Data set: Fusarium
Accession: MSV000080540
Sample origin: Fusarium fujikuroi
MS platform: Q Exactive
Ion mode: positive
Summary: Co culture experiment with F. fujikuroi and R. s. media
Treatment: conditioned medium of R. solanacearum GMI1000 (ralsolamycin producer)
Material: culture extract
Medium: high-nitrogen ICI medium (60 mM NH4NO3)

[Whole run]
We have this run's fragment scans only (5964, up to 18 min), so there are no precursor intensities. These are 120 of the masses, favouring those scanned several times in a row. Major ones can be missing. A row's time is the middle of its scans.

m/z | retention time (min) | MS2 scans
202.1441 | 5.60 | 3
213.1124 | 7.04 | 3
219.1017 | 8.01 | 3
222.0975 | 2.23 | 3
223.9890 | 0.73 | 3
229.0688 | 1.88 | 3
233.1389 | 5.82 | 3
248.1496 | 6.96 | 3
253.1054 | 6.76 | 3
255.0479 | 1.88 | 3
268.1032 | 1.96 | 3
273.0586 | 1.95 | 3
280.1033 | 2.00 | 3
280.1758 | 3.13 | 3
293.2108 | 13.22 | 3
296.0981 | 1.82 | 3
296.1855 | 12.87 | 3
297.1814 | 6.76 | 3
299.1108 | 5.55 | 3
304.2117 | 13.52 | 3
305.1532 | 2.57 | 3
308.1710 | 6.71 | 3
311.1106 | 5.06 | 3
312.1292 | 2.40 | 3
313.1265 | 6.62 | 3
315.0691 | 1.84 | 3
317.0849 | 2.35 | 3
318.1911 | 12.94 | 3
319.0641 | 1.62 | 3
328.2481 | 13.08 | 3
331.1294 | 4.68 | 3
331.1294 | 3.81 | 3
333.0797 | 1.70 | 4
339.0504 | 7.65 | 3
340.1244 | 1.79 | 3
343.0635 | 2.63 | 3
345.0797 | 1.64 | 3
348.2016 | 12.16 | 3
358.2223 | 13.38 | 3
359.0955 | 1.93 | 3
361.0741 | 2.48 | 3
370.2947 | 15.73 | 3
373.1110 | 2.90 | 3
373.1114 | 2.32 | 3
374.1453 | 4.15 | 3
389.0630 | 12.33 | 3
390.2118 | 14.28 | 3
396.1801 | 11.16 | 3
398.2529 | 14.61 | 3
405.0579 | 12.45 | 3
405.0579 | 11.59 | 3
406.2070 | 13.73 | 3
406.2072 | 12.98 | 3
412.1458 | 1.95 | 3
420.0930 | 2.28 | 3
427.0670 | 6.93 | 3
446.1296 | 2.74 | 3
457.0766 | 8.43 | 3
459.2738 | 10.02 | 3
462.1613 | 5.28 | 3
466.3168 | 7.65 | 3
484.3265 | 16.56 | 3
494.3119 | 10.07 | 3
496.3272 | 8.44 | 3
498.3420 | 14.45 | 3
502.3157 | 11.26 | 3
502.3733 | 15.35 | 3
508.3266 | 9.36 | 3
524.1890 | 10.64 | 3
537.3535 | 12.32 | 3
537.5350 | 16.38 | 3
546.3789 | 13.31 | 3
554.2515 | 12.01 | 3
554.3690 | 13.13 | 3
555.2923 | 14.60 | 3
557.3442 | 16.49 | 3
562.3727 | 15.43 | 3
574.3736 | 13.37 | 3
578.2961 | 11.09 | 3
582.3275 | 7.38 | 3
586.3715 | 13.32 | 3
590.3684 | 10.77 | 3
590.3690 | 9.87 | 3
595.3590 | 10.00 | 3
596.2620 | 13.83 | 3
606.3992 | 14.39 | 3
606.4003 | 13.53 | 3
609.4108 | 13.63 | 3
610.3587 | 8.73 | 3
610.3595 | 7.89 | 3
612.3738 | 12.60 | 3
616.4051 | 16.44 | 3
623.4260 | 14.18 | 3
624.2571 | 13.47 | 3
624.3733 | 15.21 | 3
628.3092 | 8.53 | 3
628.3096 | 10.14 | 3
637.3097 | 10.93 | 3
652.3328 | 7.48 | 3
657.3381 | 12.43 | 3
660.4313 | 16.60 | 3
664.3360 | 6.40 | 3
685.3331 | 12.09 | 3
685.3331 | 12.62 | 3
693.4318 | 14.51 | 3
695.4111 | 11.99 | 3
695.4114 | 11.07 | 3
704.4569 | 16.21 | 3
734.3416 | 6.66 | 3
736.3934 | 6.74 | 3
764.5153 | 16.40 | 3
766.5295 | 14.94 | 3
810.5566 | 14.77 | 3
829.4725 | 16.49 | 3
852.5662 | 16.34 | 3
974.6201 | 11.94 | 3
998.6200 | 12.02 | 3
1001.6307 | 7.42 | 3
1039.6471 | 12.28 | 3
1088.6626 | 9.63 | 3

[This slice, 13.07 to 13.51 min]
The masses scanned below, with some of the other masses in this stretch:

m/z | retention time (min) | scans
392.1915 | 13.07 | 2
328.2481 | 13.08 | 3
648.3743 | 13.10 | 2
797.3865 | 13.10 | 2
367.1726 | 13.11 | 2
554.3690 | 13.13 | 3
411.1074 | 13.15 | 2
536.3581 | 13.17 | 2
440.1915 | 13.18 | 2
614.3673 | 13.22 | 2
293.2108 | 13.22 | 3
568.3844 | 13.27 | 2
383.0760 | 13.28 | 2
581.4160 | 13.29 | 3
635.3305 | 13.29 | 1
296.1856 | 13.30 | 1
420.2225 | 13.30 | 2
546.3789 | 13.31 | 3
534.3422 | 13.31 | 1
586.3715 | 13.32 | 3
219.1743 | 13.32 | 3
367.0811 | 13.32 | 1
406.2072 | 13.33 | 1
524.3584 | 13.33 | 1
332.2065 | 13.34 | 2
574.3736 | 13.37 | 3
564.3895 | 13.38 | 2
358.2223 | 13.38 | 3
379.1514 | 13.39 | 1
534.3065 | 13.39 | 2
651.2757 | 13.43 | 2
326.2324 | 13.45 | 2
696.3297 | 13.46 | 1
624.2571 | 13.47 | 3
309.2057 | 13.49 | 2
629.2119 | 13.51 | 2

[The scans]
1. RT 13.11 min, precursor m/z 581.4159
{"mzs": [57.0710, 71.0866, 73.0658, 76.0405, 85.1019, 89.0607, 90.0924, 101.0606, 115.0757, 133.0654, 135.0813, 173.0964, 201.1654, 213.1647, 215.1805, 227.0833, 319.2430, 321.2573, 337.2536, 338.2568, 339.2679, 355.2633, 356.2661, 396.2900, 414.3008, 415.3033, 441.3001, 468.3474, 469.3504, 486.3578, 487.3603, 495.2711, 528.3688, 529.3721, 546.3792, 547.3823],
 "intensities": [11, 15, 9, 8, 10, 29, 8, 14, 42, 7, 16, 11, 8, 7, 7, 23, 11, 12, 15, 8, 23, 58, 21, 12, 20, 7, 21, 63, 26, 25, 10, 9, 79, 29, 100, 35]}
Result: C32H57N2O7+; most likely C32H53NO7 as [M+NH4]+. No structure assigned. Confidence 0.81.
Peak formulas, by exact mass: 546.3792 C32H52NO6+ (loss of H2O + NH3); 528.3688 C32H50NO5+ (loss of 2 H2O + NH3); 486.3578 C30H48NO4+; 468.3474 C30H46NO3+; 396.2900 C23H40O5+•; 319.2430 C24H31+; 215.1805 C16H23+; 213.1647 C16H21+; 201.1654 C15H21+; 173.0964 C12H13O+; 135.0813 C9H11O+; 133.0654 C9H9O+; 115.0757 C6H11O2+; 101.0606 C5H9O2+; 90.0924 C4H12NO+; 85.1019 C6H13+; 76.0405 C2H6NO2+; 73.0658 C4H9O+; 71.0866 C5H11+; 57.0710 C4H9+

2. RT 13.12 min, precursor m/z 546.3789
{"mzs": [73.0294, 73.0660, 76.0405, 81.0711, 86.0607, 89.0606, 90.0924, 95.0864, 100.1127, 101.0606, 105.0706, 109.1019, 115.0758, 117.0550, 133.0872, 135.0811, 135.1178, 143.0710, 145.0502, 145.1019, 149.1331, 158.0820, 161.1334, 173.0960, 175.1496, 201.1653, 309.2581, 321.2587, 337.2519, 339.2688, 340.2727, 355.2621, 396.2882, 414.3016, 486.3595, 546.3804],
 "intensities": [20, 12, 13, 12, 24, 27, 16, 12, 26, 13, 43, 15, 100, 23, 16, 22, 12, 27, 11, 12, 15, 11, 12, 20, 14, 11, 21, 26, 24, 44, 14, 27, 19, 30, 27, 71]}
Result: Comes out with scan 1, and the two masses fit one molecule, C32H53NO7, as [M+NH4]+ there and [M+H-H2O]+ here. So this ion is probably C32H52NO6+.
Peak formulas, by exact mass: 546.3804 C32H52NO6+ (precursor); 486.3595 C30H48NO4+ (loss of C2H4O2); 414.3016 C26H40NO3+ (loss of C6H12O3); 396.2882 C23H40O5+•; 339.2688 C24H35O+; 321.2587 C24H33+; 309.2581 C23H33+; 201.1653 C15H21+; 175.1496 C13H19+; 173.0960 C12H13O+; 161.1334 C12H17+; 158.0820 C7H12NO3+; 149.1331 C11H17+; 145.1019 C11H13+; 145.0502 C6H9O4+; 135.1178 C10H15+; 135.0811 C9H11O+; 117.0550 C5H9O3+; 115.0758 C6H11O2+; 109.1019 C8H13+; 105.0706 C8H9+; 101.0606 C5H9O2+; 100.1127 C6H14N+; 95.0864 C7H11+; 90.0924 C4H12NO+; 86.0607 C4H8NO+; 81.0711 C6H9+; 76.0405 C2H6NO2+; 73.0660 C4H9O+; 73.0294 C3H5O2+

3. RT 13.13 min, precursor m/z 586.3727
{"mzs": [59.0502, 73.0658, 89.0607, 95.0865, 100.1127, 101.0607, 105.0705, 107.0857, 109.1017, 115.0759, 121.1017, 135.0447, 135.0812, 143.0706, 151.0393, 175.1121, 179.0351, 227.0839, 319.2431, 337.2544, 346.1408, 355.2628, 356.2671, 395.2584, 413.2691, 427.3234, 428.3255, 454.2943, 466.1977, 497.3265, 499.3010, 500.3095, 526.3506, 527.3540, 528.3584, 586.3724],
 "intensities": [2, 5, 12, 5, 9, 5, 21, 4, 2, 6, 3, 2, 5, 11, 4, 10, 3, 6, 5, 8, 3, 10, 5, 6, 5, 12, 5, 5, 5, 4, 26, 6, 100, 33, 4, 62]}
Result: Appears at about the same time as scan 1, and together they fit one molecule, C32H53NO7, as [M+NH4]+ there and [M+Na]+ here. Without that clue: Fragments with one fitting formula: 135.0812 C9H11O+, 115.0759 C6H11O2+, 105.0705 C8H9+, 101.0607 C5H9O2+, 100.1127 C6H14N+, 89.0607 C4H9O2+.

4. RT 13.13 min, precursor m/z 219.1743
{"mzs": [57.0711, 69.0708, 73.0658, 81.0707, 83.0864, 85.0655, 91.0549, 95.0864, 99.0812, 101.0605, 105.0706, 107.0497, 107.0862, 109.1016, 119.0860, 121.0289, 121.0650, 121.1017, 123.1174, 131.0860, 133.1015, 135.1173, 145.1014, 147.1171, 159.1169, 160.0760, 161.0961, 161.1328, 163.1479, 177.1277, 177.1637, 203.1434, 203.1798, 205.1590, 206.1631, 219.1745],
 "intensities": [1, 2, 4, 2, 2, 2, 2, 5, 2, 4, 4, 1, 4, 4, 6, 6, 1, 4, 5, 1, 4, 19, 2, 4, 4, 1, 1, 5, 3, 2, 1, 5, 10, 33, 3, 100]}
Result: The ion is C15H23O+. Confidence 1.00.
Peak formulas, by exact mass: 219.1745 C15H23O+ (precursor); 205.1590 C14H21O+ (loss of CH2); 203.1434 C14H19O+ (loss of CH4); 177.1277 C12H17O+ (loss of C3H6); 163.1479 C12H19+ (loss of C3H4O); 161.1328 C12H17+ (loss of C3H6O); 159.1169 C12H15+ (loss of C3H8O); 147.1171 C11H15+ (loss of C4H8O); 145.1014 C11H13+ (loss of C4H10O); 135.1173 C10H15+ (loss of C5H8O); 133.1015 C10H13+ (loss of C5H10O); 123.1174 C9H15+ (loss of C6H8O); 121.1017 C9H13+ (loss of C6H10O); 121.0650 C8H9O+ (loss of C7H14); 119.0860 C9H11+ (loss of C6H12O); 109.1016 C8H13+ (loss of C7H10O); 107.0862 C8H11+ (loss of C7H12O); 105.0706 C8H9+ (loss of C7H14O); 99.0812 C6H11O+ (loss of C9H12); 95.0864 C7H11+ (loss of C8H12O); 91.0549 C7H7+ (loss of C8H16O); 85.0655 C5H9O+ (loss of C10H14); 83.0864 C6H11+ (loss of C9H12O); 81.0707 C6H9+ (loss of C9H14O); 73.0658 C4H9O+ (loss of C11H14); 69.0708 C5H9+ (loss of C10H14O); 57.0711 C4H9+ (loss of C11H14O)
Possible structures for C15H24O2 [M+H-H2O]+ (probability): 2,6-di-tert-butyl-4-methoxyphenol, COc1cc(C(C)(C)C)c(O)c(C(C)(C)C)c1: 12%; 3,5-Di-tert-butyl-4-hydroxybenzyl alcohol, CC(C)(C)c1cc(CO)cc(C(C)(C)C)c1O: 10%; other: 78%

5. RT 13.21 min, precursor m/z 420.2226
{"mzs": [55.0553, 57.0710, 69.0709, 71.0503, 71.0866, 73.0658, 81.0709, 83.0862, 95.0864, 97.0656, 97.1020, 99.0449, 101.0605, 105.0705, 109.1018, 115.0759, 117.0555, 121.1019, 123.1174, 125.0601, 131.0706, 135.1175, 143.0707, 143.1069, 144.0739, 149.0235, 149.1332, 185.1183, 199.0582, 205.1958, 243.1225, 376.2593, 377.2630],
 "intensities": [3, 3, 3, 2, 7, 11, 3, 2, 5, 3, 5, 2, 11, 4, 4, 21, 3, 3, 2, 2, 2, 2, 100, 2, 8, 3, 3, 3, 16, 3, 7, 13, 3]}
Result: C19H34NO9+; most likely C19H30O9 as [M+NH4]+. No structure assigned. Confidence 0.82.
Peak formulas, by exact mass: 115.0759 C6H11O2+; 109.1018 C8H13+; 105.0705 C8H9+; 101.0605 C5H9O2+; 97.1020 C7H13+; 95.0864 C7H11+; 73.0658 C4H9O+; 71.0866 C5H11+

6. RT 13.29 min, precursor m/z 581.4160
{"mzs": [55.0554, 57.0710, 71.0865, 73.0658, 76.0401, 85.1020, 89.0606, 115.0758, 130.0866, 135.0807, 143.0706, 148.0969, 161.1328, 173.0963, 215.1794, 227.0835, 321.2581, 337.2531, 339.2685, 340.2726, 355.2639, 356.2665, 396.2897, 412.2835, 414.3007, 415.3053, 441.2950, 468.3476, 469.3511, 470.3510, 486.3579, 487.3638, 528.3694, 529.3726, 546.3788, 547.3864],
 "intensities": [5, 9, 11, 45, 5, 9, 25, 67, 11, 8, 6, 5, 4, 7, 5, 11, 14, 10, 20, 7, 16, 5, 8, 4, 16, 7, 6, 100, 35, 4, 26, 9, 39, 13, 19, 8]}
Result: C32H57N2O7+; most likely C32H53NO7 as [M+NH4]+. No structure assigned. Confidence 0.82.
Peak formulas, by exact mass: 546.3788 C32H52NO6+ (loss of H2O + NH3); 528.3694 C32H50NO5+ (loss of 2 H2O + NH3); 486.3579 C30H48NO4+; 468.3476 C30H46NO3+; 215.1794 C16H23+; 173.0963 C12H13O+; 161.1328 C12H17+; 148.0969 C6H14NO3+; 135.0807 C9H11O+; 130.0866 C6H12NO2+; 115.0758 C6H11O2+; 85.1020 C6H13+; 76.0401 C2H6NO2+; 73.0658 C4H9O+; 71.0865 C5H11+; 57.0710 C4H9+; 55.0554 C4H7+

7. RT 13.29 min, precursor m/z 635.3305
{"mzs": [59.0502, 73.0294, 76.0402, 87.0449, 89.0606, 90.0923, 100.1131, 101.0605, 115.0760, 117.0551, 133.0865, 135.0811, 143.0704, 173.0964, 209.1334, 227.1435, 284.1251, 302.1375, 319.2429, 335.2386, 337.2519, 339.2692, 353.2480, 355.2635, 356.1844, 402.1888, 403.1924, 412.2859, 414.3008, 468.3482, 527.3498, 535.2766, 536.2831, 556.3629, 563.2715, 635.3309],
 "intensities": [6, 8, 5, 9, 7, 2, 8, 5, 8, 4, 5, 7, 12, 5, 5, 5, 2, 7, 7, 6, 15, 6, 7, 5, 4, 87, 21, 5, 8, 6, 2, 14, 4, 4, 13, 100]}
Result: Fragments with one fitting formula: 135.0811 C9H11O+, 133.0865 C6H13O3+, 115.0760 C6H11O2+, 101.0605 C5H9O2+, 100.1131 C6H14N+, 89.0606 C4H9O2+, 87.0449 C4H7O2+, 76.0402 C2H6NO2+.

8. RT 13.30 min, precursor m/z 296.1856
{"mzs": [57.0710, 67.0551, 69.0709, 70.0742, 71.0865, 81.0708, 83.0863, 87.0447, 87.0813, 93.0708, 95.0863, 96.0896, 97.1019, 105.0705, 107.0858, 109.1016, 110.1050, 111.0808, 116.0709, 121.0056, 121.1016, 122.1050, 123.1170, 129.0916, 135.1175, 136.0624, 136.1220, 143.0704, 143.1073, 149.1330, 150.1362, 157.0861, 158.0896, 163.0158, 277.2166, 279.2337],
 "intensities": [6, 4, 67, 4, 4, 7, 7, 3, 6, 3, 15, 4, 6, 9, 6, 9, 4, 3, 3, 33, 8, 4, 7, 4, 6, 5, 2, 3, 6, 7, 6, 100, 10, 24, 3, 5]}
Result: C16H26NO4+; most likely C16H22O4 as [M+NH4]+. No structure assigned. Confidence 0.94.
Peak formulas, by exact mass: 157.0861 C8H13O3+ (loss of C8H13NO); 149.1330 C11H17+ (loss of C5H9NO4); 143.1073 C8H15O2+ (loss of C8H11NO2); 135.1175 C10H15+ (loss of C6H11NO4); 129.0916 C7H13O2+ (loss of C9H13NO2); 123.1170 C9H15+ (loss of C7H11NO4); 121.1016 C9H13+ (loss of C7H13NO4); 109.1016 C8H13+ (loss of C8H13NO4); 107.0858 C8H11+ (loss of C8H15NO4); 105.0705 C8H9+ (loss of C8H17NO4); 97.1019 C7H13+ (loss of C9H13NO4); 95.0863 C7H11+; 87.0813 C5H11O+; 83.0863 C6H11+; 81.0708 C6H9+; 69.0709 C5H9+; 57.0710 C4H9+

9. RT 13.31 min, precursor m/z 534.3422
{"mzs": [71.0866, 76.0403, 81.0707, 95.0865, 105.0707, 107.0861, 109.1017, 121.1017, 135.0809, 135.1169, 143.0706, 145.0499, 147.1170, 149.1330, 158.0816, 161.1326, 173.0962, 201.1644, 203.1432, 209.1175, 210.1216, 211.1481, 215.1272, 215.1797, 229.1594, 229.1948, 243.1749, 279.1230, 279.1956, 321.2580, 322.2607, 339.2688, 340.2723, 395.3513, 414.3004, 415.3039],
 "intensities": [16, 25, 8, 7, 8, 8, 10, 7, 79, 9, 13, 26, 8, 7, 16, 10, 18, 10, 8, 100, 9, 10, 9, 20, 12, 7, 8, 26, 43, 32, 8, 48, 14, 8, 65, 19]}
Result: C30H48NO7+; most likely C30H47NO7 as [M+H]+. No structure assigned. Confidence 0.87. Likely class: Steroids and steroid derivatives.
Peak formulas, by exact mass: 414.3004 C26H40NO3+ (loss of C4H8O4); 339.2688 C24H35O+ (loss of C6H13NO6); 321.2580 C24H33+; 279.1956 C17H27O3+; 279.1230 C15H19O5+; 243.1749 C17H23O+; 229.1594 C16H21O+; 215.1797 C16H23+; 211.1481 C16H19+; 209.1175 C12H17O3+; 203.1432 C14H19O+; 201.1644 C15H21+; 173.0962 C12H13O+; 161.1326 C12H17+; 158.0816 C7H12NO3+; 149.1330 C11H17+; 147.1170 C11H15+; 145.0499 C6H9O4+; 135.1169 C10H15+; 135.0809 C9H11O+; 121.1017 C9H13+; 109.1017 C8H13+; 107.0861 C8H11+; 105.0707 C8H9+; 95.0865 C7H11+; 81.0707 C6H9+; 76.0403 C2H6NO2+; 71.0866 C5H11+
Possible structures for C30H47NO7 [M+H]+ (probability): CC(=O)OC1CCC2(C)C(CCC3C2CC(OC(C)=O)C2(C)C(C(C)CCC(=O)NCC(=O)O)CCC32)C1 (in silico): 7%; CC(CCC(=O)NCC(=O)O)C1CCC2C3CCC4CC(OC(=O)CCC(=O)O)CCC4(C)C3CCC12C: 4%; other: 89%

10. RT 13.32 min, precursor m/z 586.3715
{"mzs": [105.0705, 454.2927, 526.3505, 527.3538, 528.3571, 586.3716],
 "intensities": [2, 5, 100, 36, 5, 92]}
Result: This mass peaks at the same time as that of scan 1, and together they fit one molecule, C32H53NO7, as [M+NH4]+ there and [M+Na]+ here. So this ion is probably C32H53NNaO7+.
Peak formulas, by exact mass: 586.3716 C32H53NNaO7+ (precursor); 526.3505 C30H49NNaO5+ (loss of C2H4O2); 454.2927 C26H41NNaO4+ (loss of C6H12O3)

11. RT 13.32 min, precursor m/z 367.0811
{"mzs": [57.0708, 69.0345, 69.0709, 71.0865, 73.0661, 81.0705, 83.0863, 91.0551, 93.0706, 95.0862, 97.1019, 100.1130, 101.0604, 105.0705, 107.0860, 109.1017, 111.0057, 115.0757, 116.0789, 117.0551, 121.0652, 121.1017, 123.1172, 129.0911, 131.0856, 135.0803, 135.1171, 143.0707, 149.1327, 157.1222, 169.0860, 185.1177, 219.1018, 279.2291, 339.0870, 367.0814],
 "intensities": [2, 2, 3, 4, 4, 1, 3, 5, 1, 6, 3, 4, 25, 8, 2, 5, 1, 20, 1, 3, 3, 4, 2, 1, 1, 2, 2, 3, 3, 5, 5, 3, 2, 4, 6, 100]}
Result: Precursor loses CO to 339.0870. Fragments with one fitting formula: 149.1327 C11H17+, 135.1171 C10H15+, 123.1172 C9H15+, 121.1017 C9H13+, 121.0652 C8H9O+, 117.0551 C5H9O3+, 115.0757 C6H11O2+, 109.1017 C8H13+, 107.0860 C8H11+, 105.0705 C8H9+, 101.0604 C5H9O2+, 100.1130 C6H14N+, 97.1019 C7H13+, 95.0862 C7H11+, 91.0551 C7H7+, 83.0863 C6H11+. Ranked ion formulas (unconfirmed): C12H19N2O9S+, score 0.12.

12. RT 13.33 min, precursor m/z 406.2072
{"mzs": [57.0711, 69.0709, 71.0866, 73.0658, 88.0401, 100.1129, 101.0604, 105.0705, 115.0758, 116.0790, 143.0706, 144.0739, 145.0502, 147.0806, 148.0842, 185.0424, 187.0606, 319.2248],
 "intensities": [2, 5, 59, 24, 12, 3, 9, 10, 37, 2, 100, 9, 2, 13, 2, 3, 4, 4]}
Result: Fragments with one fitting formula: 115.0758 C6H11O2+, 105.0705 C8H9+, 101.0604 C5H9O2+, 88.0401 C3H6NO2+.

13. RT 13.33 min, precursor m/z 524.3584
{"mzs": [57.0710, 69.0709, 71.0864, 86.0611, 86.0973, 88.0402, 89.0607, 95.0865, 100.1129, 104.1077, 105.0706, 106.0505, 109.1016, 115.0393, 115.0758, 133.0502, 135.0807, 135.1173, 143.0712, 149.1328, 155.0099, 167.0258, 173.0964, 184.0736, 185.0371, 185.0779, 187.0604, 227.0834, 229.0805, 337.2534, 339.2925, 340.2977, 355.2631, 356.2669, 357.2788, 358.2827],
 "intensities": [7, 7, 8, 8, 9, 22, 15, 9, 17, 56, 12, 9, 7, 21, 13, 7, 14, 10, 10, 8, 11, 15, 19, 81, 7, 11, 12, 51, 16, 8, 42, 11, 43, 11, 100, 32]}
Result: Fragments with one fitting formula: 149.1328 C11H17+, 135.1173 C10H15+, 135.0807 C9H11O+, 133.0502 C5H9O4+, 115.0758 C6H11O2+, 115.0393 C5H7O3+, 109.1016 C8H13+, 106.0505 C3H8NO3+, 105.0706 C8H9+, 104.1077 C5H14NO+, 100.1129 C6H14N+, 95.0865 C7H11+, 89.0607 C4H9O2+, 88.0402 C3H6NO2+, 86.0973 C5H12N+, 71.0864 C5H11+.

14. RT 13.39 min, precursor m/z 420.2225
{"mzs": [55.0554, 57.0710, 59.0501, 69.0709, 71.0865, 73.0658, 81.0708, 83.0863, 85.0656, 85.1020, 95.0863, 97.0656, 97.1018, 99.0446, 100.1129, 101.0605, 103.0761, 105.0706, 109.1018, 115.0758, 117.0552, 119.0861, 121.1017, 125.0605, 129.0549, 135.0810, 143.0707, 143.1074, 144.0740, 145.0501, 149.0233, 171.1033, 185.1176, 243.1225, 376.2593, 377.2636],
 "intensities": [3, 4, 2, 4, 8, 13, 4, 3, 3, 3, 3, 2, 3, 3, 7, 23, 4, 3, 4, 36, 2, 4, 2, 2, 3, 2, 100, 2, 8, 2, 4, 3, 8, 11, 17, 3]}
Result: C19H34NO9+; most likely C19H30O9 as [M+NH4]+. No structure assigned. Confidence 0.82.
Peak formulas, by exact mass: 243.1225 C12H19O5+ (loss of C7H15NO4); 185.1176 C10H17O3+; 149.0233 C8H5O3+; 115.0758 C6H11O2+; 101.0605 C5H9O2+; 81.0708 C6H9+; 73.0658 C4H9O+; 71.0865 C5H11+; 57.0710 C4H9+

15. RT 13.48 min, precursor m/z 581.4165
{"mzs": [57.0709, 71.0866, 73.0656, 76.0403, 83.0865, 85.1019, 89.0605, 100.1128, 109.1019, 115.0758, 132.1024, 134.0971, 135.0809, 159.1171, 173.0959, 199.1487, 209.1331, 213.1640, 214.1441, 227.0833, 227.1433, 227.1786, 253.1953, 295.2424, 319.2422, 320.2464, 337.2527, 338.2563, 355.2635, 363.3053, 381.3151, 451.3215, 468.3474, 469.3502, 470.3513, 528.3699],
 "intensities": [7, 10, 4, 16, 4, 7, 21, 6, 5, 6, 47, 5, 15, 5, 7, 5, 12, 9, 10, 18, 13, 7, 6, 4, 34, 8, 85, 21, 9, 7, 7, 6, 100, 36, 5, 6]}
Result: C32H57N2O7+; most likely C32H53NO7 as [M+NH4]+. No structure assigned. Confidence 0.81. Likely class: Steroids and steroid derivatives.
Peak formulas, by exact mass: 528.3699 C32H50NO5+ (loss of 2 H2O + NH3); 468.3474 C30H46NO3+; 451.3215 C30H43O3+; 319.2422 C24H31+; 295.2424 C22H31+; 253.1953 C19H25+; 227.1433 C16H19O+; 214.1441 C11H20NO3+; 213.1640 C16H21+; 209.1331 C16H17+; 199.1487 C15H19+; 173.0959 C12H13O+; 159.1171 C12H15+; 135.0809 C9H11O+; 134.0971 C9H12N+; 132.1024 C6H14NO2+; 115.0758 C6H11O2+; 109.1019 C8H13+; 100.1128 C6H14N+; 85.1019 C6H13+; 76.0403 C2H6NO2+; 73.0656 C4H9O+; 71.0866 C5H11+; 57.0709 C4H9+

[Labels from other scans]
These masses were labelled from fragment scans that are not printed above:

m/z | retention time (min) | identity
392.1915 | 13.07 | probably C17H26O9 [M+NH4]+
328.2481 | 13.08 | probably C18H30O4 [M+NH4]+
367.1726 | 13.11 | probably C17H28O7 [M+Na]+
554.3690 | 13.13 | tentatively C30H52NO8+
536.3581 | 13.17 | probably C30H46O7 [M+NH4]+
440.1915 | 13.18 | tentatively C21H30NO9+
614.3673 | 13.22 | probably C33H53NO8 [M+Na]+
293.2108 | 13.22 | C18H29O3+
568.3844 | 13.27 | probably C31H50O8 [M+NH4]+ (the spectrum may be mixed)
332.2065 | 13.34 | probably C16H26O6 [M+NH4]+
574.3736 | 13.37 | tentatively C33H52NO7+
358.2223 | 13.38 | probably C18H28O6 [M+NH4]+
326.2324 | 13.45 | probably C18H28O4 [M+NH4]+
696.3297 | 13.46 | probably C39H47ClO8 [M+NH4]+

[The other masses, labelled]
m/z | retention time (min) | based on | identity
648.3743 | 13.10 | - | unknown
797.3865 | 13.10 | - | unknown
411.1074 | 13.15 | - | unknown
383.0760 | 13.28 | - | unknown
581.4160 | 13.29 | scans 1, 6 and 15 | probably C32H53NO7 [M+NH4]+
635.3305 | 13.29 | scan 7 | unknown
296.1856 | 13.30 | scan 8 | probably C16H22O4 [M+NH4]+
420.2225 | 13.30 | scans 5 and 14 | probably C19H30O9 [M+NH4]+
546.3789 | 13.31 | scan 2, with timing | probably [M+H-H2O]+ of the molecule that gives 581.4160 (C32H53NO7)
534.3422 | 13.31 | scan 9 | probably C30H47NO7 [M+H]+
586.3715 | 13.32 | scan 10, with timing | probably [M+Na]+ of the molecule that gives 581.4160 (C32H53NO7)
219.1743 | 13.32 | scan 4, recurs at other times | C15H23O+ (perhaps background, or a peak's tail)
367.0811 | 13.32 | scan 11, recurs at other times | unknown (perhaps background, or a peak's tail)
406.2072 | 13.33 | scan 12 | unknown
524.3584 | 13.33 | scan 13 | unknown
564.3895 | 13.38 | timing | probably [M+H]+ of the molecule that gives 581.4160 (C32H53NO7)
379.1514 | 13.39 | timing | probably [M+K]+ of the molecule that gives 358.2223 (C18H28O6)
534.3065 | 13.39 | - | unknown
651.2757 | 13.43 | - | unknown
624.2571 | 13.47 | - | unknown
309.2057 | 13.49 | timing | probably [M+H]+ of the molecule that gives 326.2324 (C18H28O4)
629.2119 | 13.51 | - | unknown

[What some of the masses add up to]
- At 13.29 min, 4 masses probably come from one molecule, C32H53NO7: 581.4160 [M+NH4]+, 564.3895 [M+H]+, 586.3715 [M+Na]+ and 546.3789 [M+H-H2O]+.
- At 13.38 min, 2 masses probably come from one molecule, C18H28O6: 358.2223 [M+NH4]+ and 379.1514 [M+K]+.
- At 13.45 min, 2 masses probably come from one molecule, C18H28O4: 326.2324 [M+NH4]+ and 309.2057 [M+H]+.